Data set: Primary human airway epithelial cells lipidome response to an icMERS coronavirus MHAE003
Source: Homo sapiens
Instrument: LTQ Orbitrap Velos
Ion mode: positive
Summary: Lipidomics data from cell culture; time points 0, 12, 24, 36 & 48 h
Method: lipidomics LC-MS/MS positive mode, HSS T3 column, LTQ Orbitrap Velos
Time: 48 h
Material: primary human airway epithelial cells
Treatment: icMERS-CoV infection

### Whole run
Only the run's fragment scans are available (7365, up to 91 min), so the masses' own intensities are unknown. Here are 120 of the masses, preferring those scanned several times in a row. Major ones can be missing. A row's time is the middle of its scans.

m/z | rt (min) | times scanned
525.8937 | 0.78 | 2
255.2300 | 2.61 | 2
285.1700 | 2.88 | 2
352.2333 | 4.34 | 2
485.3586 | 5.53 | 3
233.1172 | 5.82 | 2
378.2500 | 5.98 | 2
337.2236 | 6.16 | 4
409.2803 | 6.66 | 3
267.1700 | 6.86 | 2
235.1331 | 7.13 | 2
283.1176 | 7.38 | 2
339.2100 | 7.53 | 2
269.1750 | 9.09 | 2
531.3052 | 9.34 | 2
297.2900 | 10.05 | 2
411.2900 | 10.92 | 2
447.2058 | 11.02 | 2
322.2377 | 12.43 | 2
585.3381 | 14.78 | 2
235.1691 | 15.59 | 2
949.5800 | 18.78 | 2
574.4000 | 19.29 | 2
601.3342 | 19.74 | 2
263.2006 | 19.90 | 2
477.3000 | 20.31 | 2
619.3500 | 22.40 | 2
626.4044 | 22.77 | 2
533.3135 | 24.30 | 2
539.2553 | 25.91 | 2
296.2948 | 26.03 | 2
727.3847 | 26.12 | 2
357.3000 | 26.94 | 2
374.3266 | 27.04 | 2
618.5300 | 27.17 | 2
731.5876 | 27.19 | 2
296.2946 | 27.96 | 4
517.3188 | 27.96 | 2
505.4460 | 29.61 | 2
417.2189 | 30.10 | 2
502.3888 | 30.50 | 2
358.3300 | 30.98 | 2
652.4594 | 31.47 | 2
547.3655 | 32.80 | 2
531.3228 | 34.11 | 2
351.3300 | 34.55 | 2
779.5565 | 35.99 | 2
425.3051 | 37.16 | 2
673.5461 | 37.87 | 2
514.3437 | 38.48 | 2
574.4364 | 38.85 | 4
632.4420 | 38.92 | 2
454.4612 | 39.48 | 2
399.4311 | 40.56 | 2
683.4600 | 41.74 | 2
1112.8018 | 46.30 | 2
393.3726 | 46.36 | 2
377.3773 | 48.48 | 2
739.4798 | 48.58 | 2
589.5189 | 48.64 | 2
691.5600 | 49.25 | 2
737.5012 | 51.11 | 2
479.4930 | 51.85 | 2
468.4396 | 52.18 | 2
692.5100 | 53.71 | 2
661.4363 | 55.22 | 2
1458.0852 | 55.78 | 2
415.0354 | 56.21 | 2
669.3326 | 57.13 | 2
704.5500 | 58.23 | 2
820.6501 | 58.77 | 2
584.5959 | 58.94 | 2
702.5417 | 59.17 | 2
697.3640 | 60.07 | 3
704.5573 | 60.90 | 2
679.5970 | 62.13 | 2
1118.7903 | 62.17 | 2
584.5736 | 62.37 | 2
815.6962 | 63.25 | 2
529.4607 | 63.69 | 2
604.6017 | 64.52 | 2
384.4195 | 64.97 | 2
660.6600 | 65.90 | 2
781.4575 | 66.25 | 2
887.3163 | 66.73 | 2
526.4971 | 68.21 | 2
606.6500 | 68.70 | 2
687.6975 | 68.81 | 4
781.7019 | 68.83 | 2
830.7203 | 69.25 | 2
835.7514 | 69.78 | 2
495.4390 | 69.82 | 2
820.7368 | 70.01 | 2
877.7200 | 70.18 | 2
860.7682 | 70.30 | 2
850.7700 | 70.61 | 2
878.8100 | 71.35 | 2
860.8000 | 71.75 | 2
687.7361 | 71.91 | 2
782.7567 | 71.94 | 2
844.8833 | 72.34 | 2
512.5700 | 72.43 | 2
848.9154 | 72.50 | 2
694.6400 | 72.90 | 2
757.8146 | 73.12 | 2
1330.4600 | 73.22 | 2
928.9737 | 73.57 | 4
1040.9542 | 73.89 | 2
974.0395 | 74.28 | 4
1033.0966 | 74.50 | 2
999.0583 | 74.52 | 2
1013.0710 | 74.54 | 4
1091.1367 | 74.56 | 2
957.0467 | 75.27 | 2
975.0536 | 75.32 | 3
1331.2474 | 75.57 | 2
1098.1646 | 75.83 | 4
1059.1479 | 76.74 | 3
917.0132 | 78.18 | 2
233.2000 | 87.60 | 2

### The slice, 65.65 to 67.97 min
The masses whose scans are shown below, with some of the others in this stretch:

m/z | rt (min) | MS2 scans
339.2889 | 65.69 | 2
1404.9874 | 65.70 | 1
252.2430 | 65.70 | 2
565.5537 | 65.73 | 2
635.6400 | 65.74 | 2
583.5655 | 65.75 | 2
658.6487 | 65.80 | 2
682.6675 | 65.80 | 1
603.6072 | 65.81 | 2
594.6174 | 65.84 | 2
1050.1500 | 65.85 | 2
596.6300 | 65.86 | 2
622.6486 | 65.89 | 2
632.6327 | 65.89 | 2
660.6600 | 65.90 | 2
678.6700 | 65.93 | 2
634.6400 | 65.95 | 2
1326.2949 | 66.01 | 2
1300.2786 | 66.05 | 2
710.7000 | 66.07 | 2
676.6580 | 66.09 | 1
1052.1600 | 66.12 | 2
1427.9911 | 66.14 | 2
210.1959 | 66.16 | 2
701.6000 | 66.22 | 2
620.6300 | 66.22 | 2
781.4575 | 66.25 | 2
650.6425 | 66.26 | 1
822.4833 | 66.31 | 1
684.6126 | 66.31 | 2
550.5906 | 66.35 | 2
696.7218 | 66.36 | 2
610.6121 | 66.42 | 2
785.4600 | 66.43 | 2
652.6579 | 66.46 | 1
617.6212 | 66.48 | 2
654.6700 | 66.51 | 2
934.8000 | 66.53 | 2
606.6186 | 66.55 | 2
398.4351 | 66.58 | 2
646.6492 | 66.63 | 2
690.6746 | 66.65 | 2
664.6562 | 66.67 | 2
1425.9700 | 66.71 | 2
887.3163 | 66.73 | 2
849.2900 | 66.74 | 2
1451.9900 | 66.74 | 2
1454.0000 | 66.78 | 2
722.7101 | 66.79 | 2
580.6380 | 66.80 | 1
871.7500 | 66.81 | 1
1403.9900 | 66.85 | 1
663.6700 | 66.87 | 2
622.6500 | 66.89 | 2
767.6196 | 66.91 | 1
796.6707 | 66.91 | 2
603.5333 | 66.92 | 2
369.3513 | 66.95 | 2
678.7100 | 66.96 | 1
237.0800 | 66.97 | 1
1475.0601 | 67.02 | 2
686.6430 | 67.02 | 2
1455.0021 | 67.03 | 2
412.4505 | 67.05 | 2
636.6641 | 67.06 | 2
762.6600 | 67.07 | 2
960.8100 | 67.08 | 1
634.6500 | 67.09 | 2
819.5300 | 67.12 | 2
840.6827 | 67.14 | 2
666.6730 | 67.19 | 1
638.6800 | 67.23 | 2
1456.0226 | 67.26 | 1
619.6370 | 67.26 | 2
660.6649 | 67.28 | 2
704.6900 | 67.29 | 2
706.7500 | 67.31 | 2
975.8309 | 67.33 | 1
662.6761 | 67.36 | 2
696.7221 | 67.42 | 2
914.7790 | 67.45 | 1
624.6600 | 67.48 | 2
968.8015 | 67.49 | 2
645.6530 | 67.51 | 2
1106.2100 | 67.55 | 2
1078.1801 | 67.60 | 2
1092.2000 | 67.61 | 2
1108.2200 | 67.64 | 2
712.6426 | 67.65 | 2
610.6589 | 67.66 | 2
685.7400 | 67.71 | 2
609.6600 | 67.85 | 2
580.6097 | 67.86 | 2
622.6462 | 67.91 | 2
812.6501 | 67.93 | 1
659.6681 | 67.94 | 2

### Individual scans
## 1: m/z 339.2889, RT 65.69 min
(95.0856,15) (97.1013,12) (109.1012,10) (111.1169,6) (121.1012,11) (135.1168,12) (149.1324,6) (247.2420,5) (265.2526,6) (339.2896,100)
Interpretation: C21H39O3+; most likely C21H40O4 as [M+H-H2O]+. No structure assigned. Confidence 0.84.
Peaks: 339.2896: C21H39O3+ precursor; 265.2526: C18H33O+; 247.2420: C18H31+; 149.1324: C11H17+; 135.1168: C10H15+; 121.1012: C9H13+; 111.1169: C8H15+; 109.1012: C8H13+; 97.1013: C7H13+; 95.0856: C7H11+

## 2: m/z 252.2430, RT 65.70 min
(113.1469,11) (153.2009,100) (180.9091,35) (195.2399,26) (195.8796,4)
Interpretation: Composition C15H30N3+; not identified further. This scan alone may not settle the call. Some main peaks are unassigned, so the spectrum may be mixed.

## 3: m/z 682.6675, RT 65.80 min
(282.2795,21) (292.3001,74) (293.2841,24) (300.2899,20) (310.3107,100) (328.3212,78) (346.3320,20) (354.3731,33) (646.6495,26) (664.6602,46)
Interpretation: Likely the lipid Cer 43:0;O3 (C43H87NO4, [M+H]+). Confidence 0.89.
Peaks: 664.6602: C43H86NO3+; 646.6495: C43H84NO2+; 354.3731: C23H48NO+; 346.3320: C20H44NO3+; 328.3212: C20H42NO2+; 310.3107: C20H40NO+; 300.2899: C18H38NO2+; 293.2841: C20H37O+; 292.3001: C20H38N+; 282.2795: C18H36NO+

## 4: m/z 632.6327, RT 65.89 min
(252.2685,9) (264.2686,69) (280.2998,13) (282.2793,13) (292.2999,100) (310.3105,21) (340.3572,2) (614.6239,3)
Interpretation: ceramide; Cer 42:1;O2; C42H83NO3; [M+H-H2O]+.
Peaks: 310.3105: C20H40NO+; 292.2999: C20H38N+; 282.2793: C18H36NO+; 280.2998: C19H38N+; 264.2686: C18H34N+; 252.2685: C17H34N+

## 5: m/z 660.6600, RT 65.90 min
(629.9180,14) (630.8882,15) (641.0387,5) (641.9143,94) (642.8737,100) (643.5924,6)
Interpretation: Reads as inorganic or metal-containing ion. Confidence 0.80.

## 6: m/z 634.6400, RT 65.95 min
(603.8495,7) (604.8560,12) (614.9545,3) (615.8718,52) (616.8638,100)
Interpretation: Best ion formula, uncertain: C42H82NO2+. The selected precursor is its M+2 isotope peak.

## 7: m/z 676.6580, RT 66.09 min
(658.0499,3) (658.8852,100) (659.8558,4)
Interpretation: Composition C44H86NO3+; not identified further. This scan alone may not settle the call. Some main peaks are unassigned, so the spectrum may be mixed.

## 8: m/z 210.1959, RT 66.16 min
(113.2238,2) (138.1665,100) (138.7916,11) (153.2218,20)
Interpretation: Composition C12H24N3+; not identified further. This scan alone may not settle the call. Some main peaks are unassigned, so the spectrum may be mixed.

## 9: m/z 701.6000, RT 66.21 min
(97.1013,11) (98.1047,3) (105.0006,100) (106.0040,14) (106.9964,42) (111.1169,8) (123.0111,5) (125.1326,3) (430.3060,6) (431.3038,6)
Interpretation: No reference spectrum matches. No confident formula. Small ions: 111.1169 C8H15+, 97.1013 C7H13+.

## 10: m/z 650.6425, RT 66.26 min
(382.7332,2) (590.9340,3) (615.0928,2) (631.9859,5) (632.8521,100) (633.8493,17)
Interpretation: Best ion formula, uncertain: C42H84NO3+. This scan alone may not settle the call.

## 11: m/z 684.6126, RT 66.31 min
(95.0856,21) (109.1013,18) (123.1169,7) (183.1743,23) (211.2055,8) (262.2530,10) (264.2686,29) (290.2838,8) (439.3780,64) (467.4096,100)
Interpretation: Composition C41H82NO6+; not identified further. Confidence 1.00. Class: Glycerolipids.
Peaks: 467.4096: C29H55O4+; 439.3780: C27H51O4+; 290.2838: C20H36N+; 264.2686: C18H34N+; 262.2530: C18H32N+; 211.2055: C14H27O+; 183.1743: C12H23O+; 123.1169: C9H15+; 109.1013: C8H13+; 95.0856: C7H11+

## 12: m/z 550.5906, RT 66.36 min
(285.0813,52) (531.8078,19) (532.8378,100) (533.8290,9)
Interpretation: Best ion formula, uncertain: C37H76NO+.

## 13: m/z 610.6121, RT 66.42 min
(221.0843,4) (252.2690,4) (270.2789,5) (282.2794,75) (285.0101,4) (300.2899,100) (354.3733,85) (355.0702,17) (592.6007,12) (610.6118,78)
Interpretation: Lipid Cer 39:0;O2 (C39H79NO3, [M+H]+); chains and positions are not fixed. Confidence 0.93.
Peaks: 610.6118: C39H80NO3+ precursor; 592.6007: C39H78NO2+; 354.3733: C23H48NO+; 300.2899: C18H38NO2+; 282.2794: C18H36NO+; 270.2789: C17H36NO+; 252.2690: C17H34N+

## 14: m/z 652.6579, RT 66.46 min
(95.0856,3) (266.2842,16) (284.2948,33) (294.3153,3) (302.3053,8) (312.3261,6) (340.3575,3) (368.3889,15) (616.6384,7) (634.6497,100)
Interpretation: C42H86NO3+; most likely C42H85NO3 as [M+H]+. No structure assigned. Confidence 0.98. Class: Sphingolipids.
Peaks: 634.6497: C42H84NO2+; 616.6384: C42H82NO+; 368.3889: C24H50NO+; 312.3261: C20H42NO+; 302.3053: C18H40NO2+; 284.2948: C18H38NO+; 266.2842: C18H36N+

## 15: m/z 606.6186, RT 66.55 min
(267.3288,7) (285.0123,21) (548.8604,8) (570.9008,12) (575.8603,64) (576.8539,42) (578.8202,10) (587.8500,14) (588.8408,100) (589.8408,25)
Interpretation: Best ion formula, uncertain: C40H80NO2+. This scan alone may not settle the call.

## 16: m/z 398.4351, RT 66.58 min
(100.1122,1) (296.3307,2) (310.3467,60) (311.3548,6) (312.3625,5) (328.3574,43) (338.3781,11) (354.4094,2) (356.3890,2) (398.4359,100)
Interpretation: Composition C26H56NO+; not identified further. Confidence 0.99.
Peaks: 398.4359: C26H56NO+ precursor; 338.3781: C23H48N+; 328.3574: C21H46NO+; 312.3625: C21H46N+; 310.3467: C21H44N+

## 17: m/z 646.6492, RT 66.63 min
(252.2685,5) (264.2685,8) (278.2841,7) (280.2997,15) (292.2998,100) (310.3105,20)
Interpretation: Best ion formula, uncertain: C43H84NO2+. Confidence 0.73.
Peaks: 310.3105: C20H40NO+; 292.2998: C20H38N+; 280.2997: C19H38N+; 278.2841: C19H36N+; 264.2685: C18H34N+; 252.2685: C17H34N+

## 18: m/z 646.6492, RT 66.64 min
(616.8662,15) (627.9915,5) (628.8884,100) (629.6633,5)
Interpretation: Best ion formula, uncertain: C43H84NO2+. This scan alone may not settle the call. Some main peaks are unassigned, so the spectrum may be mixed.

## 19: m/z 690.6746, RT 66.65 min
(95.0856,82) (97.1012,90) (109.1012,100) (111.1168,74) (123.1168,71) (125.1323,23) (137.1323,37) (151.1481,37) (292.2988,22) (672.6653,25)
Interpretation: Likely the lipid Cer 45:2;O2 (C45H87NO3, [M+H]+). Confidence 0.77.
Peaks: 672.6653: C45H86NO2+; 292.2988: C20H38N+; 151.1481: C11H19+; 137.1323: C10H17+; 125.1323: C9H17+; 123.1168: C9H15+; 111.1168: C8H15+; 109.1012: C8H13+; 97.1012: C7H13+; 95.0856: C7H11+

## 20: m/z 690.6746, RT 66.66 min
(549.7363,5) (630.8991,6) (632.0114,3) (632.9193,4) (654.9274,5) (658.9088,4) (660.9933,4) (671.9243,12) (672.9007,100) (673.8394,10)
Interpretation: Best ion formula, uncertain: C45H88NO3+. This scan alone may not settle the call.

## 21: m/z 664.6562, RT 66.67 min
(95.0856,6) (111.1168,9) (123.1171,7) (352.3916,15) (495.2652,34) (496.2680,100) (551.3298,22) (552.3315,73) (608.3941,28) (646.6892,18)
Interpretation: Best ion formula, uncertain: C43H86NO3+.

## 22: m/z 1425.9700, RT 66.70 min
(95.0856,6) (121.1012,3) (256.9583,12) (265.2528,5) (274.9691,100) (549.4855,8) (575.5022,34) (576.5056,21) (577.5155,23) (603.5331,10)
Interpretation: A weak lead: CL 68:3, C77H144O17P2, [M+Na]+. Confidence 0.57.
Peaks: 265.2528: C18H33O+; 256.9583: C3H8NaO8P2+; 95.0856: C7H11+

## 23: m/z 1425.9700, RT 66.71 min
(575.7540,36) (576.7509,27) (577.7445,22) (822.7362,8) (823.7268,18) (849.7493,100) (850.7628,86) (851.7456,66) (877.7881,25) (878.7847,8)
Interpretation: Best ion formula, uncertain: C77H144NaO17P2+. This scan alone may not settle the call. Some main peaks are unassigned, so the spectrum may be mixed.

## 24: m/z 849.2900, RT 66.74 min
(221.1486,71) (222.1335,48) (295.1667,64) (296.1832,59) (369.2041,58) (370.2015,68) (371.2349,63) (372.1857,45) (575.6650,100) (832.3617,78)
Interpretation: Reads as siloxane background ion. This scan alone may not settle the call. Confidence 0.93.

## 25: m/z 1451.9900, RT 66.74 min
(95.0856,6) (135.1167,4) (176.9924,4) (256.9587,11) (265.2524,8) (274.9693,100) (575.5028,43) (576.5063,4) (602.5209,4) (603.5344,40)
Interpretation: C79H146NaO17P2+; most likely C79H146O17P2 as [M+Na]+. No structure assigned. Confidence 0.79. Class: Glycerophospholipids.
Peaks: 274.9693: C3H10NaO9P2+; 265.2524: C18H33O+; 256.9587: C3H8NaO8P2+; 135.1167: C10H15+; 95.0856: C7H11+

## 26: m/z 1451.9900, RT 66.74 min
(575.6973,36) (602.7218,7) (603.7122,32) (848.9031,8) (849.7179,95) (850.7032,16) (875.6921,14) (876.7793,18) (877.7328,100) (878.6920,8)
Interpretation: Best ion formula, uncertain: C79H146NaO17P2+. This scan alone may not settle the call. Some main peaks are unassigned, so the spectrum may be mixed.

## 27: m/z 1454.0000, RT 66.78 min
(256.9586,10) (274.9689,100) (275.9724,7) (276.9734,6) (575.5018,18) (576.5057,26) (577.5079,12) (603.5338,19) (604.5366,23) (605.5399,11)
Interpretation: Best ion formula, uncertain: C79H146NaO17P2+. The selected precursor is its M+2 isotope peak.

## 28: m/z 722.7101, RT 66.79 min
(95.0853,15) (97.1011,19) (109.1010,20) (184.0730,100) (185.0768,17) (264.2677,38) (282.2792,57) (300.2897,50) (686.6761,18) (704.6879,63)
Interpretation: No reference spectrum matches. No confident formula. Small ions: 109.1010 C8H13+, 97.1011 C7H13+, 95.0853 C7H11+.

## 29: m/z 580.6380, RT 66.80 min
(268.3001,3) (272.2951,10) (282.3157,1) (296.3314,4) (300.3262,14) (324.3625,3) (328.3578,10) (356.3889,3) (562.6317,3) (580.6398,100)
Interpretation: C39H82NO+; most likely C39H81NO as [M+H]+. No structure assigned. Confidence 0.71.
Peaks: 580.6398: C39H82NO+ precursor; 562.6317: C39H80N+; 356.3889: C23H50NO+; 328.3578: C21H46NO+; 324.3625: C22H46N+; 300.3262: C19H42NO+; 296.3314: C20H42N+; 282.3157: C19H40N+; 272.2951: C17H38NO+; 268.3001: C18H38N+

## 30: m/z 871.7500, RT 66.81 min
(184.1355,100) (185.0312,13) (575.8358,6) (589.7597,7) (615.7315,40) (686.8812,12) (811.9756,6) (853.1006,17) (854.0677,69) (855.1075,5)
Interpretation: Best ion formula, uncertain: C51H102N2O6P+. The selected precursor is its M+2 isotope peak.

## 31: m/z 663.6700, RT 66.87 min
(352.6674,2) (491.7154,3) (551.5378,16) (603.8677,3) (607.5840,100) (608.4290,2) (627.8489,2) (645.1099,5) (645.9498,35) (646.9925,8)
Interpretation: Best ion formula, uncertain: C43H87N2O2+. This ion alone may not settle the call.

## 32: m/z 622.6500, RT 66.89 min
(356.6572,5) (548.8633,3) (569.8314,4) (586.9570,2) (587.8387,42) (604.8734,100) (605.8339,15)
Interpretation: Composition C41H84NO2+; not identified further. This scan alone may not settle the call.

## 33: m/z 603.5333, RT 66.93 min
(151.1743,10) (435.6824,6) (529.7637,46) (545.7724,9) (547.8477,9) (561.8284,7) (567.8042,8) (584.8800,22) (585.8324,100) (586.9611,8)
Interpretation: Composition C39H71O4+; not identified further. This scan alone may not settle the call.

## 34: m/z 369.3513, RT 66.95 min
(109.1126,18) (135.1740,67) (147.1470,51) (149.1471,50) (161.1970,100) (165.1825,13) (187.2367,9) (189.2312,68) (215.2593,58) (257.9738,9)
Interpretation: Composition C27H45+; not identified further. This scan alone may not settle the call. Some main peaks are unassigned, so the spectrum may be mixed.

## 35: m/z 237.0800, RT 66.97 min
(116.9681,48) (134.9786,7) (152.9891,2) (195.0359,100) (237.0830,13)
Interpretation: Reads as inorganic or metal-containing ion. Confidence 0.93.

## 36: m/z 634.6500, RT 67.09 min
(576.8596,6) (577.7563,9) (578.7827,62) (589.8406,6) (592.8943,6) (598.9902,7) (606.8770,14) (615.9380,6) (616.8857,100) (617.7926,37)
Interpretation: Best ion formula, uncertain: C42H84NO2+. This scan alone may not settle the call.

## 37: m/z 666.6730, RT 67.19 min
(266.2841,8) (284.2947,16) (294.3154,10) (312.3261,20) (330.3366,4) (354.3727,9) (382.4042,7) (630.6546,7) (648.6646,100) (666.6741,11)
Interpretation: A weak lead: Cer 43:0;O2, C43H87NO3, [M+H]+. Confidence 0.53.
Peaks: 666.6741: C43H88NO3+ precursor; 648.6646: C43H86NO2+; 630.6546: C43H84NO+; 382.4042: C25H52NO+; 354.3727: C23H48NO+; 330.3366: C20H44NO2+; 312.3261: C20H42NO+; 294.3154: C20H40N+; 284.2947: C18H38NO+; 266.2841: C18H36N+

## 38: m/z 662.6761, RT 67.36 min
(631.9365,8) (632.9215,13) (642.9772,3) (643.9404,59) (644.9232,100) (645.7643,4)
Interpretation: Best ion formula, uncertain: C44H86NO2+. The selected precursor is its M+2 isotope peak.

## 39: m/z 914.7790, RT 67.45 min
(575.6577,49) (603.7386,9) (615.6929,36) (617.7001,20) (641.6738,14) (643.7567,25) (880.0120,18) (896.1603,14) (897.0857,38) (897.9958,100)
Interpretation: Best ion formula, uncertain: C57H104NO7+.

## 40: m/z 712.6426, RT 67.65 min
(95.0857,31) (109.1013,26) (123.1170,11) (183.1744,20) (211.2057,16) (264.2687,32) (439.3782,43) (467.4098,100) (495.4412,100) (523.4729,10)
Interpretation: Composition C43H86NO6+; not identified further. Confidence 1.00. Class: Glycerolipids.
Peaks: 523.4729: C33H63O4+; 495.4412: C31H59O4+; 467.4098: C29H55O4+; 439.3782: C27H51O4+; 264.2687: C18H34N+; 211.2057: C14H27O+; 183.1744: C12H23O+; 123.1170: C9H15+; 109.1013: C8H13+; 95.0857: C7H11+

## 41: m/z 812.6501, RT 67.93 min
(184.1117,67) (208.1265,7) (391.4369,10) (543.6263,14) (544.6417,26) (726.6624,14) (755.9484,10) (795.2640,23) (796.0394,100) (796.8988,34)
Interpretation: Best ion formula, uncertain: C47H91NO7P+. This scan alone may not settle the call.

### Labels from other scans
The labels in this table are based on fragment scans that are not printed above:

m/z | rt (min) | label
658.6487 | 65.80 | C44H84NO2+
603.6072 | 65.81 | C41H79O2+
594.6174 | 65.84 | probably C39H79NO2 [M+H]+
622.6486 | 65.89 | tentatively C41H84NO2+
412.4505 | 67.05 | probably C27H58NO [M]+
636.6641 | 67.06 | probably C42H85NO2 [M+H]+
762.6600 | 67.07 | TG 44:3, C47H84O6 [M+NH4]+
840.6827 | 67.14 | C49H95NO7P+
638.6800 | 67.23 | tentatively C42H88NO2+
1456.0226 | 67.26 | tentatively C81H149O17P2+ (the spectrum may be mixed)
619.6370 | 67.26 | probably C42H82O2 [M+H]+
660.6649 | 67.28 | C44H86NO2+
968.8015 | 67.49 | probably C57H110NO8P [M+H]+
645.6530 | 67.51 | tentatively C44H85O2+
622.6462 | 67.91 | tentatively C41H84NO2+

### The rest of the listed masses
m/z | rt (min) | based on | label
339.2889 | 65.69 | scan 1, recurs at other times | probably C21H40O4 [M+H-H2O]+ (perhaps background, or a peak's tail)
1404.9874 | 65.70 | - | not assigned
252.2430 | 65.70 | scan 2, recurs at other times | probably C15H30N3+ (the spectrum may be mixed) (perhaps background, or a peak's tail)
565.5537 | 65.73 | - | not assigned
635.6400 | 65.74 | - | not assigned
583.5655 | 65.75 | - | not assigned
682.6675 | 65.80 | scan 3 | likely Cer 43:0;O3, C43H87NO4 [M+H]+
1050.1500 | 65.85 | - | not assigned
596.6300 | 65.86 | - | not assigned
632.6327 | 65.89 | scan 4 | Cer 42:1;O2, C42H83NO3 [M+H-H2O]+
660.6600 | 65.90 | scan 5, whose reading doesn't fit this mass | not assigned
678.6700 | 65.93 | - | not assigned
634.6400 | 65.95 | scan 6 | perhaps an isotope peak of C42H82NO2+
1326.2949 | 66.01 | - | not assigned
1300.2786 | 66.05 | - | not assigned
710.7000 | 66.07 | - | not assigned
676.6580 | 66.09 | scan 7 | probably C44H86NO3+ (the spectrum may be mixed)
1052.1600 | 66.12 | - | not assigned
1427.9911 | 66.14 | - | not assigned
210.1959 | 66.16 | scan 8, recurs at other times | probably C12H24N3+ (the spectrum may be mixed) (perhaps background, or a peak's tail)
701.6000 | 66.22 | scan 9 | not assigned
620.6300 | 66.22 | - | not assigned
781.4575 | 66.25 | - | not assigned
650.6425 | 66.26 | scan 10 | tentatively C42H84NO3+
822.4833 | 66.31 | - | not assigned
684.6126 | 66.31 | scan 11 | C41H82NO6+
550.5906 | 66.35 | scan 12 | tentatively C37H76NO+
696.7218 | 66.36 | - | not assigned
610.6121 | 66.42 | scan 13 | Cer 39:0;O2, C39H79NO3 [M+H]+
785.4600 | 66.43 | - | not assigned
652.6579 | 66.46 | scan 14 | probably C42H85NO3 [M+H]+
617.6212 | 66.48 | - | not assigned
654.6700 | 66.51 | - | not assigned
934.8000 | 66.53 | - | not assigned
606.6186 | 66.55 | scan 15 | tentatively C40H80NO2+
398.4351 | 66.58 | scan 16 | C26H56NO+
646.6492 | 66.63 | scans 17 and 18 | tentatively C43H84NO2+
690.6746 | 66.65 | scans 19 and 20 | likely Cer 45:2;O2, C45H87NO3 [M+H]+
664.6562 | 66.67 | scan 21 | tentatively C43H86NO3+
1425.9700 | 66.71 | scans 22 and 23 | tentatively CL 68:3, C77H144O17P2 [M+Na]+
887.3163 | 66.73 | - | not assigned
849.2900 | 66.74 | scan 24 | probably a siloxane background ion
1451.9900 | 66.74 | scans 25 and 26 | probably C79H146O17P2 [M+Na]+
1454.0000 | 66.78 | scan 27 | perhaps an isotope peak of C79H146NaO17P2+
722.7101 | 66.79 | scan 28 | not assigned
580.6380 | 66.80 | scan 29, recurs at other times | probably C39H81NO [M+H]+ (perhaps background, or a peak's tail)
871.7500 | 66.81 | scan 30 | perhaps an isotope peak of C51H102N2O6P+
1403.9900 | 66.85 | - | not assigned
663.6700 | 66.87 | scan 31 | tentatively C43H87N2O2+
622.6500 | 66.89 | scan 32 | probably C41H84NO2+
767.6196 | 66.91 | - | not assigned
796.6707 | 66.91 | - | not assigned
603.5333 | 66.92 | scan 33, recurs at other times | probably C39H71O4+ (perhaps background, or a peak's tail)
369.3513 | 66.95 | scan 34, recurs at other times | probably C27H45+ (the spectrum may be mixed) (perhaps background, or a peak's tail)
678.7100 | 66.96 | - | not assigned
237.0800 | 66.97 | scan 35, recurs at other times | probably an inorganic or metal-containing ion (perhaps background, or a peak's tail)
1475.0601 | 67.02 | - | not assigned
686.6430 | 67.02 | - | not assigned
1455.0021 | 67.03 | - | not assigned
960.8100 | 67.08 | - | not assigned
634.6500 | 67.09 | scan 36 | tentatively C42H84NO2+
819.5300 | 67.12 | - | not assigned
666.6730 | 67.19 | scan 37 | tentatively Cer 43:0;O2, C43H87NO3 [M+H]+
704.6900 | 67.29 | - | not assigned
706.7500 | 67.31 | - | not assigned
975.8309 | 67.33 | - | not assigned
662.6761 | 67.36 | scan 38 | perhaps an isotope peak of C44H86NO2+
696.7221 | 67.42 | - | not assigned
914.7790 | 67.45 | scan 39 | tentatively C57H104NO7+
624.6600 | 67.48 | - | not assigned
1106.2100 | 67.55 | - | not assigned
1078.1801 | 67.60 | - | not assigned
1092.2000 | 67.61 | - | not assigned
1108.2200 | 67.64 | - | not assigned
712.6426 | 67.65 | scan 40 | C43H86NO6+
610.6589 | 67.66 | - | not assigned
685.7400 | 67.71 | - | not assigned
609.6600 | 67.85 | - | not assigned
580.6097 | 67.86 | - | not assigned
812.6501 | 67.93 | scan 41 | tentatively C47H91NO7P+
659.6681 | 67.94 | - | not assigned